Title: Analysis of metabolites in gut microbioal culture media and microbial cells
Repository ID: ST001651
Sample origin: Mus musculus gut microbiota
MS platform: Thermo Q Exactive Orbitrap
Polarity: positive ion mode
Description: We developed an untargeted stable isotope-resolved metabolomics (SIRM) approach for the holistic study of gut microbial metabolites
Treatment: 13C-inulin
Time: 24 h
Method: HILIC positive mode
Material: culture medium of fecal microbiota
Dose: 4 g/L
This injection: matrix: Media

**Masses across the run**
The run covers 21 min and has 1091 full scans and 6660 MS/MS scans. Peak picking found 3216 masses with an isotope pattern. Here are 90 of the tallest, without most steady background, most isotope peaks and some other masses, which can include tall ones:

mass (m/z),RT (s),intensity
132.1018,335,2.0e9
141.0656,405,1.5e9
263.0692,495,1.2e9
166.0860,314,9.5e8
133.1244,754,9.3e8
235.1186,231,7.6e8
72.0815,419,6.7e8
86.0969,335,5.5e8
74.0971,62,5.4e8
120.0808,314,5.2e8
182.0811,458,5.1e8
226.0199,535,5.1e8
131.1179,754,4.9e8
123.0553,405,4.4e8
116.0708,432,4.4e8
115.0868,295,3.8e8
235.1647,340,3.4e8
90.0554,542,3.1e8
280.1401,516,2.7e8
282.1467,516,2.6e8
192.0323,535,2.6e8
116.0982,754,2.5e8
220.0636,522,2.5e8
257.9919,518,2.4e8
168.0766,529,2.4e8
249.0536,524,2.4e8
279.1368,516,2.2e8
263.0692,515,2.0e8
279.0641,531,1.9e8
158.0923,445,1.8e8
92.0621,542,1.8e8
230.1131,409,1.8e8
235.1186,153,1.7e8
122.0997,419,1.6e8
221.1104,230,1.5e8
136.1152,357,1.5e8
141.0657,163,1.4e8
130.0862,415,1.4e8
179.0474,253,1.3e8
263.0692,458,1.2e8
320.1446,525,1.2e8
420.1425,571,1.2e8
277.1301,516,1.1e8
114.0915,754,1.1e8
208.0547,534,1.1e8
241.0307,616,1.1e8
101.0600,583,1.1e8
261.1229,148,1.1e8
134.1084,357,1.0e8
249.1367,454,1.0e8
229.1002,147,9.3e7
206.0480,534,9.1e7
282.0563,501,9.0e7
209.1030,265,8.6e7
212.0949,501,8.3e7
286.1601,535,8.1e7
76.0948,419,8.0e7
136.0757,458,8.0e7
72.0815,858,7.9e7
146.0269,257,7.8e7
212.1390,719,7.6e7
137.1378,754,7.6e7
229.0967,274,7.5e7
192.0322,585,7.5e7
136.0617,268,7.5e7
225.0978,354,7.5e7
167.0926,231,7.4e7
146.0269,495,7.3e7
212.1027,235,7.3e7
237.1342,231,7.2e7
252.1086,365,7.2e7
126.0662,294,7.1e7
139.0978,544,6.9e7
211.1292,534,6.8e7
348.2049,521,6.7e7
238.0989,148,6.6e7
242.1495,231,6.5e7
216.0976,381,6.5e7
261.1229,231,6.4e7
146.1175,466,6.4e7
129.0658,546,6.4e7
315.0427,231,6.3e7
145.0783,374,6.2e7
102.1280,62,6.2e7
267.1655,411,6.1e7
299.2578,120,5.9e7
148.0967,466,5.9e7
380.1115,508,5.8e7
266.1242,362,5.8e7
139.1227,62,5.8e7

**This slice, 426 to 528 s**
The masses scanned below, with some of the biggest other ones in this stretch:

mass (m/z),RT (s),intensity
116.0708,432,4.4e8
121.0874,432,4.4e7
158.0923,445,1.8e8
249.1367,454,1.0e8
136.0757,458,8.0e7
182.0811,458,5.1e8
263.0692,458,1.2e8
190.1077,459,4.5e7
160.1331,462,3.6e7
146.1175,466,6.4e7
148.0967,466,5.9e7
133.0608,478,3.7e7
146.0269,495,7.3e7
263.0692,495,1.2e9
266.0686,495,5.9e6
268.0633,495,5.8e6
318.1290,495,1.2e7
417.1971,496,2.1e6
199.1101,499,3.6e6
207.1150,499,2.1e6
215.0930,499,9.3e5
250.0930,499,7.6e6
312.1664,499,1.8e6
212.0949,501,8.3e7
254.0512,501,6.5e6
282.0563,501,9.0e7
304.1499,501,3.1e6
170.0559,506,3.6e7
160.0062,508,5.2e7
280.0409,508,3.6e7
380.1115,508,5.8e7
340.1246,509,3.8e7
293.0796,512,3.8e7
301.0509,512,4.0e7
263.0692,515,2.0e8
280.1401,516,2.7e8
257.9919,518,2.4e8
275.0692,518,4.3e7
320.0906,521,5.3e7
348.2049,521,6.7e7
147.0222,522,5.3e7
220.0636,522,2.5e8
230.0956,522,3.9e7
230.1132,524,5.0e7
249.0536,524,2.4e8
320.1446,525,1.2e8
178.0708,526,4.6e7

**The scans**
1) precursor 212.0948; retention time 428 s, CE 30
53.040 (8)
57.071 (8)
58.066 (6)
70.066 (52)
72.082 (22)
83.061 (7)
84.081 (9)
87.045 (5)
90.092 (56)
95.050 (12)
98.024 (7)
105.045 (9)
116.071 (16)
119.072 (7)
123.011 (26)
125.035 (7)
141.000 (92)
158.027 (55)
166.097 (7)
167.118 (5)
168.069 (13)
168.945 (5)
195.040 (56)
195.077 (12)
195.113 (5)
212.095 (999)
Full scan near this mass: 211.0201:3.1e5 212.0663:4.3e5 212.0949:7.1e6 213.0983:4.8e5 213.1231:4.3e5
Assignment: Ion formula probably C7H18NO4S+.

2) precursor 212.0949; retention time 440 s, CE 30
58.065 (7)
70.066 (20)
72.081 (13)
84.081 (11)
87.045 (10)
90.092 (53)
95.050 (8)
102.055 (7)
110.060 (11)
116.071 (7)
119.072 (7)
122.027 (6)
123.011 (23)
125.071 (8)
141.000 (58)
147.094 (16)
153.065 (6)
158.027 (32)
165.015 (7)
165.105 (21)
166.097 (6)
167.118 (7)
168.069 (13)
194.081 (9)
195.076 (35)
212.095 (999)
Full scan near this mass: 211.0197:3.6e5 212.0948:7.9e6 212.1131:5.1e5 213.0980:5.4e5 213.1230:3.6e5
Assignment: Likely formula C7H17NO4S ([M+H]+, ion C7H18NO4S+).

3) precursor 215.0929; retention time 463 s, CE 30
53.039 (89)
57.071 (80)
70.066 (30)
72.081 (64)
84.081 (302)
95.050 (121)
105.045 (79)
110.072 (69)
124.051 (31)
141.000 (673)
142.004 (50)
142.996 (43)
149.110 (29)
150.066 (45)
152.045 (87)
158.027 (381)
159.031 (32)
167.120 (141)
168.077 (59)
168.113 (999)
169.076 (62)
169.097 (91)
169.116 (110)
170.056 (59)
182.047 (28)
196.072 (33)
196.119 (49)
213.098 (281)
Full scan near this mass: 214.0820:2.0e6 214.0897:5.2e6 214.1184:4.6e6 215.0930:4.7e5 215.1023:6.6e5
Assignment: Low-mass fragments fit 105.045 C6H5N2+, 95.050 C6H7O+, 72.081 C4H10N+. The spectrum may be mixed.

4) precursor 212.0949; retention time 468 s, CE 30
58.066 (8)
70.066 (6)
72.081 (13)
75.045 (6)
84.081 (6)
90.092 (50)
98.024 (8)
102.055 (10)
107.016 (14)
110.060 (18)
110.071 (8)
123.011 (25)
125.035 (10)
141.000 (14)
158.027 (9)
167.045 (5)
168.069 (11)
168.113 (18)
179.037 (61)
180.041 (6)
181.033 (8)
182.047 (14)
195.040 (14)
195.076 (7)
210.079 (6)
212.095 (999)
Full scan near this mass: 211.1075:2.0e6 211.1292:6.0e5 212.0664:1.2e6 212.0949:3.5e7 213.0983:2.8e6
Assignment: Ion formula probably C7H18NO4S+.

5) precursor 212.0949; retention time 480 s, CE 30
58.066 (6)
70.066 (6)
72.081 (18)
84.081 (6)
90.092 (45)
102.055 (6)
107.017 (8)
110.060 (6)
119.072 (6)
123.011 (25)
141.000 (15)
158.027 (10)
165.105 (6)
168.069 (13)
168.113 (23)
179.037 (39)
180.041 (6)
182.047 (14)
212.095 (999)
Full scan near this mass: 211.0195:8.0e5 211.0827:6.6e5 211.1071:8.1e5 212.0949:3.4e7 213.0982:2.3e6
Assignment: Tentatively C[N+](C)(CCO)CCCS(=O)(=O)[O-] (C7H17NO4S, [M+H]+). Estimated probability 0.63.
Fragment ions: 58.066 C3H8N+ (loss of C4H10O4S); 70.066 C4H8N+; 72.081 C4H10N+ (loss of C3H8O4S); 84.081 C5H10N+; 90.092 C4H12NO+ (loss of C3H6O3S); 102.055 C4H8NO2+; 107.017 C3H7O2S+ (loss of C4H11NO2); 110.060 C6H8NO+; 123.011 C3H7O3S+ (loss of C4H11NO); 168.069 C5H14NO3S+ (loss of C2H4O); 212.095 C7H18NO4S+ (precursor)
Possible structures for C7H17NO4S [M+H]+ (probability): 0.63 C[N+](C)(CCO)CCCS(=O)(=O)[O-]; 0.37 other

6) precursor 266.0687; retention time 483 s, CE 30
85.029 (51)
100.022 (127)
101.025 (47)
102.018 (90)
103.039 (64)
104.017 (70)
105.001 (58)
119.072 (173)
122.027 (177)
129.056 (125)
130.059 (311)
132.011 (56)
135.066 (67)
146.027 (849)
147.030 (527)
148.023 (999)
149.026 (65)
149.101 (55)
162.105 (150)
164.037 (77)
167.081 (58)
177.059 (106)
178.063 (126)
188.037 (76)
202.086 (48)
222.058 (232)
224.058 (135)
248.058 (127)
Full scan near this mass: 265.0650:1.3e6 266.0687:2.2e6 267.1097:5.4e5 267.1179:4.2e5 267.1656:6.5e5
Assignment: Losses from the precursor: H2O to 248.058, C2H2O to 224.058. Low-mass fragments fit 135.066 C6H7N4+, 103.039 C4H7O3+, 85.029 C4H5O2+.

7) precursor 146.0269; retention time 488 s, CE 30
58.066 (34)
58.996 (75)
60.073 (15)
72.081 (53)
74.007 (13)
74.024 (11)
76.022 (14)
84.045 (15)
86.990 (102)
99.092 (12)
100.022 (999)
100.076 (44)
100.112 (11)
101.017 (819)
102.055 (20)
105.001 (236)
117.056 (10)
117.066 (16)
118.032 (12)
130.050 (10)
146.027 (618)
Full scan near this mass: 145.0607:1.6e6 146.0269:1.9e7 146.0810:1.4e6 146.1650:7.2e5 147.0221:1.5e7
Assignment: Likely formula C5H7NO2S ([M+H]+, ion C5H8NO2S+). Estimated probability 0.72.
Fragment ions: 58.996 C2H3S+ (loss of C3H5NO2); 86.990 C3H3OS+ (loss of C2H5NO); 100.022 C4H6NS+ (loss of CH2O2); 105.001 C3H5O2S+ (loss of C2H3N); 146.027 C5H8NO2S+ (precursor)
Possible structures (probability): 0.15 2-methyl-4,5-dihydro-1,3-thiazole-4-carboxylic acid, CC1=NC(C(=O)O)CS1 as [M+H]+; 0.07 N-acetyl-l-cysteine, CC(=O)NC(CS)C(=O)O as [M+H-H2O]+; 0.04 2-(ethynylamino)-3-sulfanylpropanoic acid, C#CNC(CS)C(=O)O as [M+H]+; 0.03 3,4-dihydro-2H-1,4-thiazine-3-carboxylic acid, O=C(O)C1CSC=CN1 as [M+H]+ (in silico); 0.71 other

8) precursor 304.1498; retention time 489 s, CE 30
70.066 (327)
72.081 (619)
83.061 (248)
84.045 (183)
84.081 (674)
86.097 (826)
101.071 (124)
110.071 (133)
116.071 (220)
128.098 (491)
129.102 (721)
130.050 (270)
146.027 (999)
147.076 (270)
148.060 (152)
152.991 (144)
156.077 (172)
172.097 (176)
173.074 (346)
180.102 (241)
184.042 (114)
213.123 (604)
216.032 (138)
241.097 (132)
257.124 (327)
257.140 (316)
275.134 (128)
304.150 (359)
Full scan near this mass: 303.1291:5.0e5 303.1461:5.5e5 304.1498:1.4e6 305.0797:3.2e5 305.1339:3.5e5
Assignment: Ion formula probably C12H22N3O6+. This spectrum alone may not be enough to confirm it. Estimated probability 0.77.
Fragment ions: 70.066 C4H8N+; 72.081 C4H10N+; 83.061 C4H7N2+; 84.045 C4H6NO+; 84.081 C5H10N+; 86.097 C5H12N+; 101.071 C4H9N2O+; 110.071 C5H8N3+ (loss of C7H14O6); 116.071 C5H10NO2+ (loss of C7H12N2O4); 129.102 C6H13N2O+ (loss of C6H9NO5); 130.050 C5H8NO3+ (loss of C7H14N2O3); 147.076 C5H11N2O3+ (loss of C7H11NO3); 148.060 C5H10NO4+ (loss of C7H12N2O2); 156.077 C6H10N3O2+ (loss of C6H12O4); 172.097 C8H14NO3+ (loss of C4H8N2O3); 180.102 C10H14NO2+ (loss of C2H8N2O4); 213.123 C10H17N2O3+ (loss of C2H5NO3); 304.150 C12H22N3O6+ (precursor)

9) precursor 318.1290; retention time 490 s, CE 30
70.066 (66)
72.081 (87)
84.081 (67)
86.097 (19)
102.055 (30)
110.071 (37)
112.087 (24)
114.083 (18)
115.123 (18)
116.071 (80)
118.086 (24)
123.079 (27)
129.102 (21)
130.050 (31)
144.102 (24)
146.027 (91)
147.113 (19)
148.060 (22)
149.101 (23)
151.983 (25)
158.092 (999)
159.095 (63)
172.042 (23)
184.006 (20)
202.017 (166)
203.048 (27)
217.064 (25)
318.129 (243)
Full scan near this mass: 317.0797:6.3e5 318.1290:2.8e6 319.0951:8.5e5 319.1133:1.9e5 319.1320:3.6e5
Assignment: Candidate ion formulas, none certain: C12H20N3O7+ 0.77. The first would be C12H19N3O7 as [M+H]+. Assuming C12H20N3O7+: assigned ions: 158.092 C6H12N3O2+, 116.071 C5H10NO2+, 84.081 C5H10N+, 72.081 C4H10N+, 70.066 C4H8N+.

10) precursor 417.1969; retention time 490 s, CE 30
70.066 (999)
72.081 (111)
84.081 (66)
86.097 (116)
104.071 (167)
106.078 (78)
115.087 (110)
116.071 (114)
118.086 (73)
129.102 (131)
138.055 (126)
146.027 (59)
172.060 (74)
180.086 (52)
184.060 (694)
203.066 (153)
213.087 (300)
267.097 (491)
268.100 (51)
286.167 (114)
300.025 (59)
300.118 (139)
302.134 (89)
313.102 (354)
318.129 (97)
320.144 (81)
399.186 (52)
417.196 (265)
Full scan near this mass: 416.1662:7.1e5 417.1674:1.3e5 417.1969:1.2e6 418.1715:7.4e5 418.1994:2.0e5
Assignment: Low-mass fragments fit 129.102 C6H13N2O+, 118.086 C5H12NO2+, 116.071 C5H10NO2+, 115.087 C5H11N2O+, 104.071 C4H10NO2+, 86.097 C5H12N+, 84.081 C5H10N+, 72.081 C4H10N+, 70.066 C4H8N+.

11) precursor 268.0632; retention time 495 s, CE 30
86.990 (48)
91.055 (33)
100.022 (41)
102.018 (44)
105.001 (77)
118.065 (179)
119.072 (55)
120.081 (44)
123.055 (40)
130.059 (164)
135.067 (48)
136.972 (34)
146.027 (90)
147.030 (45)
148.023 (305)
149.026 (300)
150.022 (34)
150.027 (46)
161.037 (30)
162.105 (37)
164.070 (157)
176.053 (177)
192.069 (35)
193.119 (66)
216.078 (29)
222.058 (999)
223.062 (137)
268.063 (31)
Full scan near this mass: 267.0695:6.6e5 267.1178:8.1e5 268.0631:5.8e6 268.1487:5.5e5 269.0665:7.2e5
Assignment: Likely formula C12H13NO4S ([M+H]+, ion C12H14NO4S+). Estimated probability 0.89.
Fragment ions: 86.990 C3H3OS+ (loss of C9H11NO3); 100.022 C4H6NS+ (loss of C8H8O4); 105.001 C3H5O2S+ (loss of C9H9NO2); 118.065 C8H8N+ (loss of C4H6O4S); 120.081 C8H10N+ (loss of C4H4O4S); 146.027 C5H8NO2S+ (loss of C7H6O2); 148.023 C8H6NS+ (loss of C4H8O4); 164.070 C9H10NO2+ (loss of C3H4O2S); 176.053 C10H10NS+ (loss of C2H4O4); 222.058 C11H12NO2S+ (loss of CH2O2); 268.063 C12H14NO4S+ (precursor)
Possible structures for C12H13NO4S [M+H]+ (probability): 0.17 O=C(O)C1CSC(Cc2ccccc2)(C(=O)O)N1 (in silico); 0.03 O=C(O)C1CSC(C(C(=O)O)c2ccccc2)N1; 0.80 other

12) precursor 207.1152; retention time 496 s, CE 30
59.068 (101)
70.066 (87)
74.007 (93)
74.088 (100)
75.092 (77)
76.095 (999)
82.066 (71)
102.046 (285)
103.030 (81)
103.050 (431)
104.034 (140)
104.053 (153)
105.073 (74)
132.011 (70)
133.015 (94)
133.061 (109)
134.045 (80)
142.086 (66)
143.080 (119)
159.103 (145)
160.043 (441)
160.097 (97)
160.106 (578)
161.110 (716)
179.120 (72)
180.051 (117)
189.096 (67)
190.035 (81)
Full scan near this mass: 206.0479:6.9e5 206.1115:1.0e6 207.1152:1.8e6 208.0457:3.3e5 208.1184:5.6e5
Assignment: Losses from the precursor: CH2O2 to 161.110. Low-mass fragments fit 82.066 C5H8N+, 75.092 C3H11N2+, 70.066 C4H8N+.

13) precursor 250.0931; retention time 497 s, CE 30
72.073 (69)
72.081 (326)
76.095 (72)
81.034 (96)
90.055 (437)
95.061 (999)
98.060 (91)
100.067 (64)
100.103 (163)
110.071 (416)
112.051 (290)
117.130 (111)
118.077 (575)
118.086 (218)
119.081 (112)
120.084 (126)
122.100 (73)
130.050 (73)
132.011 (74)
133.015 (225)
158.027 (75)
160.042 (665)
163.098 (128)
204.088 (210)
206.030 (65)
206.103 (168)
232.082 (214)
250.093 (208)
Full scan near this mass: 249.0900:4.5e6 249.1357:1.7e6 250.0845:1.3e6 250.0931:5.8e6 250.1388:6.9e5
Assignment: Losses from the precursor: H2O to 232.082, CO2 to 206.103, CH2O2 to 204.088. Low-mass fragments fit 130.050 C5H8NO3+, 118.086 C5H12NO2+, 112.051 C4H6N3O+, 110.071 C5H8N3+, 98.060 C5H8NO+, 95.061 C5H7N2+, 90.055 C3H8NO2+, 81.034 C5H5O+, 72.081 C4H10N+.

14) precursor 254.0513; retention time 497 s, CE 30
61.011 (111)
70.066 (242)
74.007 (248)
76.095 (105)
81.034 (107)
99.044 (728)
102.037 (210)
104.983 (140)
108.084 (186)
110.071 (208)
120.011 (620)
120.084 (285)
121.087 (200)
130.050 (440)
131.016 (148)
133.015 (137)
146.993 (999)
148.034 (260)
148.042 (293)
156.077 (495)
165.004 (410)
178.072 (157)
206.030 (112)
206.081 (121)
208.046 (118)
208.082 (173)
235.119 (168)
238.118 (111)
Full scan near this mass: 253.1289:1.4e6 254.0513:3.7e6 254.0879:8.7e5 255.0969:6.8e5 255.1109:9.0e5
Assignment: Likely formula C8H15NO4S2 ([M+H]+, ion C8H16NO4S2+). Estimated probability 0.85.
Fragment ions: 61.011 C2H5S+ (loss of C6H11NO4S); 70.066 C4H8N+ (loss of C4H8O4S2); 74.007 C2H4NS+ (loss of C6H12O4S); 81.034 C5H5O+; 99.044 C5H7O2+ (loss of C3H9NO2S2); 102.037 C4H8NS+ (loss of C4H8O4S); 104.983 C3H5S2+ (loss of C5H11NO4); 120.011 C3H6NO2S+ (loss of C5H10O2S); 120.084 C5H14NS+ (loss of C3H2O4S); 130.050 C5H8NO3+ (loss of C3H8OS2); 131.016 C5H7O2S+ (loss of C3H9NO2S); 133.015 C5H9S2+ (loss of C3H7NO4); 146.993 C5H7OS2+ (loss of C3H9NO3); 148.042 C5H10NO2S+ (loss of C3H6O2S); 165.004 C5H9O2S2+ (loss of C3H7NO2); 206.030 C7H12NO2S2+ (loss of CH4O2); 208.046 C7H14NO2S2+ (loss of CH2O2)
Possible structures for C8H15NO4S2 [M+H]+ (probability): 0.11 NC(CSCCSCCC(=O)O)C(=O)O (in silico); 0.89 other

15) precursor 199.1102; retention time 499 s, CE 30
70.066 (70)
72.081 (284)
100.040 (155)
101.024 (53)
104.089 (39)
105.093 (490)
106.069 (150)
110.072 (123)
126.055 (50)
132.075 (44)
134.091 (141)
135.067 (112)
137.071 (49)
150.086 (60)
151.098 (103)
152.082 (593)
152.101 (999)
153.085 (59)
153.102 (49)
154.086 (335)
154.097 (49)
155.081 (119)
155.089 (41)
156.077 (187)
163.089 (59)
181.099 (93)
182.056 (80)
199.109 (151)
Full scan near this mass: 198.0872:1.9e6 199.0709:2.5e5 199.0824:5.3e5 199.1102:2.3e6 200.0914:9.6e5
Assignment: Low-mass fragments fit 72.081 C4H10N+, 70.066 C4H8N+.

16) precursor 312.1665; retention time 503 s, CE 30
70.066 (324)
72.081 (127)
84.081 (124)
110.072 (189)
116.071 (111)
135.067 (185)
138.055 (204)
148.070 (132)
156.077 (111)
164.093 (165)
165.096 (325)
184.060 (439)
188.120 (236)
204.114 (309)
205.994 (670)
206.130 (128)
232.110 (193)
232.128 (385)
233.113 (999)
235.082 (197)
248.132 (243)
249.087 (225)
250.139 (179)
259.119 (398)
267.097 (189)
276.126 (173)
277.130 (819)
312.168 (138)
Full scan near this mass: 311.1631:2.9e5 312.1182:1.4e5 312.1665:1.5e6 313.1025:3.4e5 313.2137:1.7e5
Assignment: Losses from the precursor: H2O + NH3 to 277.130. Low-mass fragments fit 164.093 C7H10N5+, 156.077 C6H10N3O2+, 138.055 C7H8NO2+, 135.067 C6H7N4+, 116.071 C5H10NO2+, 110.072 C5H8N3+, 84.081 C5H10N+, 72.081 C4H10N+, 70.066 C4H8N+.

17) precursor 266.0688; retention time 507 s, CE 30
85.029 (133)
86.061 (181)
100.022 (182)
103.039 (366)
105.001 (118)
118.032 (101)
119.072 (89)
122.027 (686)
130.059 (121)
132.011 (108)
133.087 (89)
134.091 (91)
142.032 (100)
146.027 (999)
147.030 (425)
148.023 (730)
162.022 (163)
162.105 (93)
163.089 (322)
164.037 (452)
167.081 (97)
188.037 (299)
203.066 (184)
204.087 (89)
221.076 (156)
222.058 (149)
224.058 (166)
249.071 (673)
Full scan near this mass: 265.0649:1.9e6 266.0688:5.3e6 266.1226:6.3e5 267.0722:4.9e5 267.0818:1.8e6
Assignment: Ion formula probably C9H16NO6S+. Estimated probability 0.60.
Fragment ions: 85.029 C4H5O2+ (loss of C5H11NO4S); 86.061 C4H8NO+ (loss of C5H8O5S); 100.022 C4H6NS+ (loss of C5H10O6); 103.039 C4H7O3+ (loss of C5H9NO3S); 105.001 C3H5O2S+ (loss of C6H11NO4); 118.032 C4H8NOS+ (loss of C5H8O5); 122.027 C3H8NO2S+ (loss of C6H8O4); 132.011 C4H6NO2S+ (loss of C5H10O4); 142.032 C6H8NOS+ (loss of C3H8O5); 146.027 C5H8NO2S+ (loss of C4H8O4); 148.023 C8H6NS+; 162.022 C5H8NO3S+ (loss of C4H8O3); 164.037 C5H10NO3S+ (loss of C4H6O3); 188.037 C7H10NO3S+ (loss of C2H6O3); 204.087 C8H14NO5+ (loss of CH2OS); 224.058 C7H14NO5S+ (loss of C2H2O)

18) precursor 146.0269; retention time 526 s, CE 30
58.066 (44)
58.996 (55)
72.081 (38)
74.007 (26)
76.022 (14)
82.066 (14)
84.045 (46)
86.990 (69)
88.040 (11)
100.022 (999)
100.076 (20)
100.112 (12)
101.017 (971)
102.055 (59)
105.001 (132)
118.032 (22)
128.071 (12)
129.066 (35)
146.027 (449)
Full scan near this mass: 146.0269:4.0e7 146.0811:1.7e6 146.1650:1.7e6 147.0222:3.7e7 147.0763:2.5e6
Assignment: Composition C5H8NO2S+; not identified further. Possibly formed in the source. Estimated probability 1.00.
Fragment ions: 58.066 C3H8N+ (loss of C2O2S); 58.996 C2H3S+ (loss of C3H5NO2); 84.045 C4H6NO+ (loss of CH2OS); 86.990 C3H3OS+ (loss of C2H5NO); 100.022 C4H6NS+ (loss of CH2O2); 102.055 C4H8NO2+ (loss of CS); 105.001 C3H5O2S+ (loss of C2H3N); 146.027 C5H8NO2S+ (precursor)

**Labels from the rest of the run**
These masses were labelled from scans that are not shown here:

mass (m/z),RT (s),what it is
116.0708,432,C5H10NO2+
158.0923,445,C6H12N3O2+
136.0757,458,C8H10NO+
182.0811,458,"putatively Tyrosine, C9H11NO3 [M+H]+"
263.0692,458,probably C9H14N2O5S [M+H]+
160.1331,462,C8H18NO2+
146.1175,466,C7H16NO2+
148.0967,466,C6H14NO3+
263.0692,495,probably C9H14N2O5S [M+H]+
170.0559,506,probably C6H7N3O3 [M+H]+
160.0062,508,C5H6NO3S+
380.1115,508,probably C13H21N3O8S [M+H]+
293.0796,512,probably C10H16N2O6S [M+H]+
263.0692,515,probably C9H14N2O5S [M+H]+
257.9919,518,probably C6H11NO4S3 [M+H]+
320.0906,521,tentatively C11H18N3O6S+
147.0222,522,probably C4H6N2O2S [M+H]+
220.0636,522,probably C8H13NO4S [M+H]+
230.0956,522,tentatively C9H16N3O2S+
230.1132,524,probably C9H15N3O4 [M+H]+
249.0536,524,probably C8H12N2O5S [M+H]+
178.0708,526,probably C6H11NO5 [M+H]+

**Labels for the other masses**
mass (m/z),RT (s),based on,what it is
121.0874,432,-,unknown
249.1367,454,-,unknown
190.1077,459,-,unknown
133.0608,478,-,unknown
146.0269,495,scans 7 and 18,probably C5H7NO2S [M+H]+
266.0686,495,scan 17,tentatively C9H16NO6S+
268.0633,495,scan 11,probably C12H13NO4S [M+H]+
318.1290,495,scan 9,unknown
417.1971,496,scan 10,unknown
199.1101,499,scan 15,unknown
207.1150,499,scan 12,unknown
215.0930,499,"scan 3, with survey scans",probably an isotope peak of 212.0949
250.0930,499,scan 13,unknown
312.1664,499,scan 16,unknown
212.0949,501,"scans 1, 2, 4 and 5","tentatively C[N+](C)(CCO)CCCS(=O)(=O)[O-], C7H17NO4S [M+H]+, usually a lab contaminant"
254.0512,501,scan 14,probably C8H15NO4S2 [M+H]+
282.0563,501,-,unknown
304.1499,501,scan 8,tentatively C12H22N3O6+
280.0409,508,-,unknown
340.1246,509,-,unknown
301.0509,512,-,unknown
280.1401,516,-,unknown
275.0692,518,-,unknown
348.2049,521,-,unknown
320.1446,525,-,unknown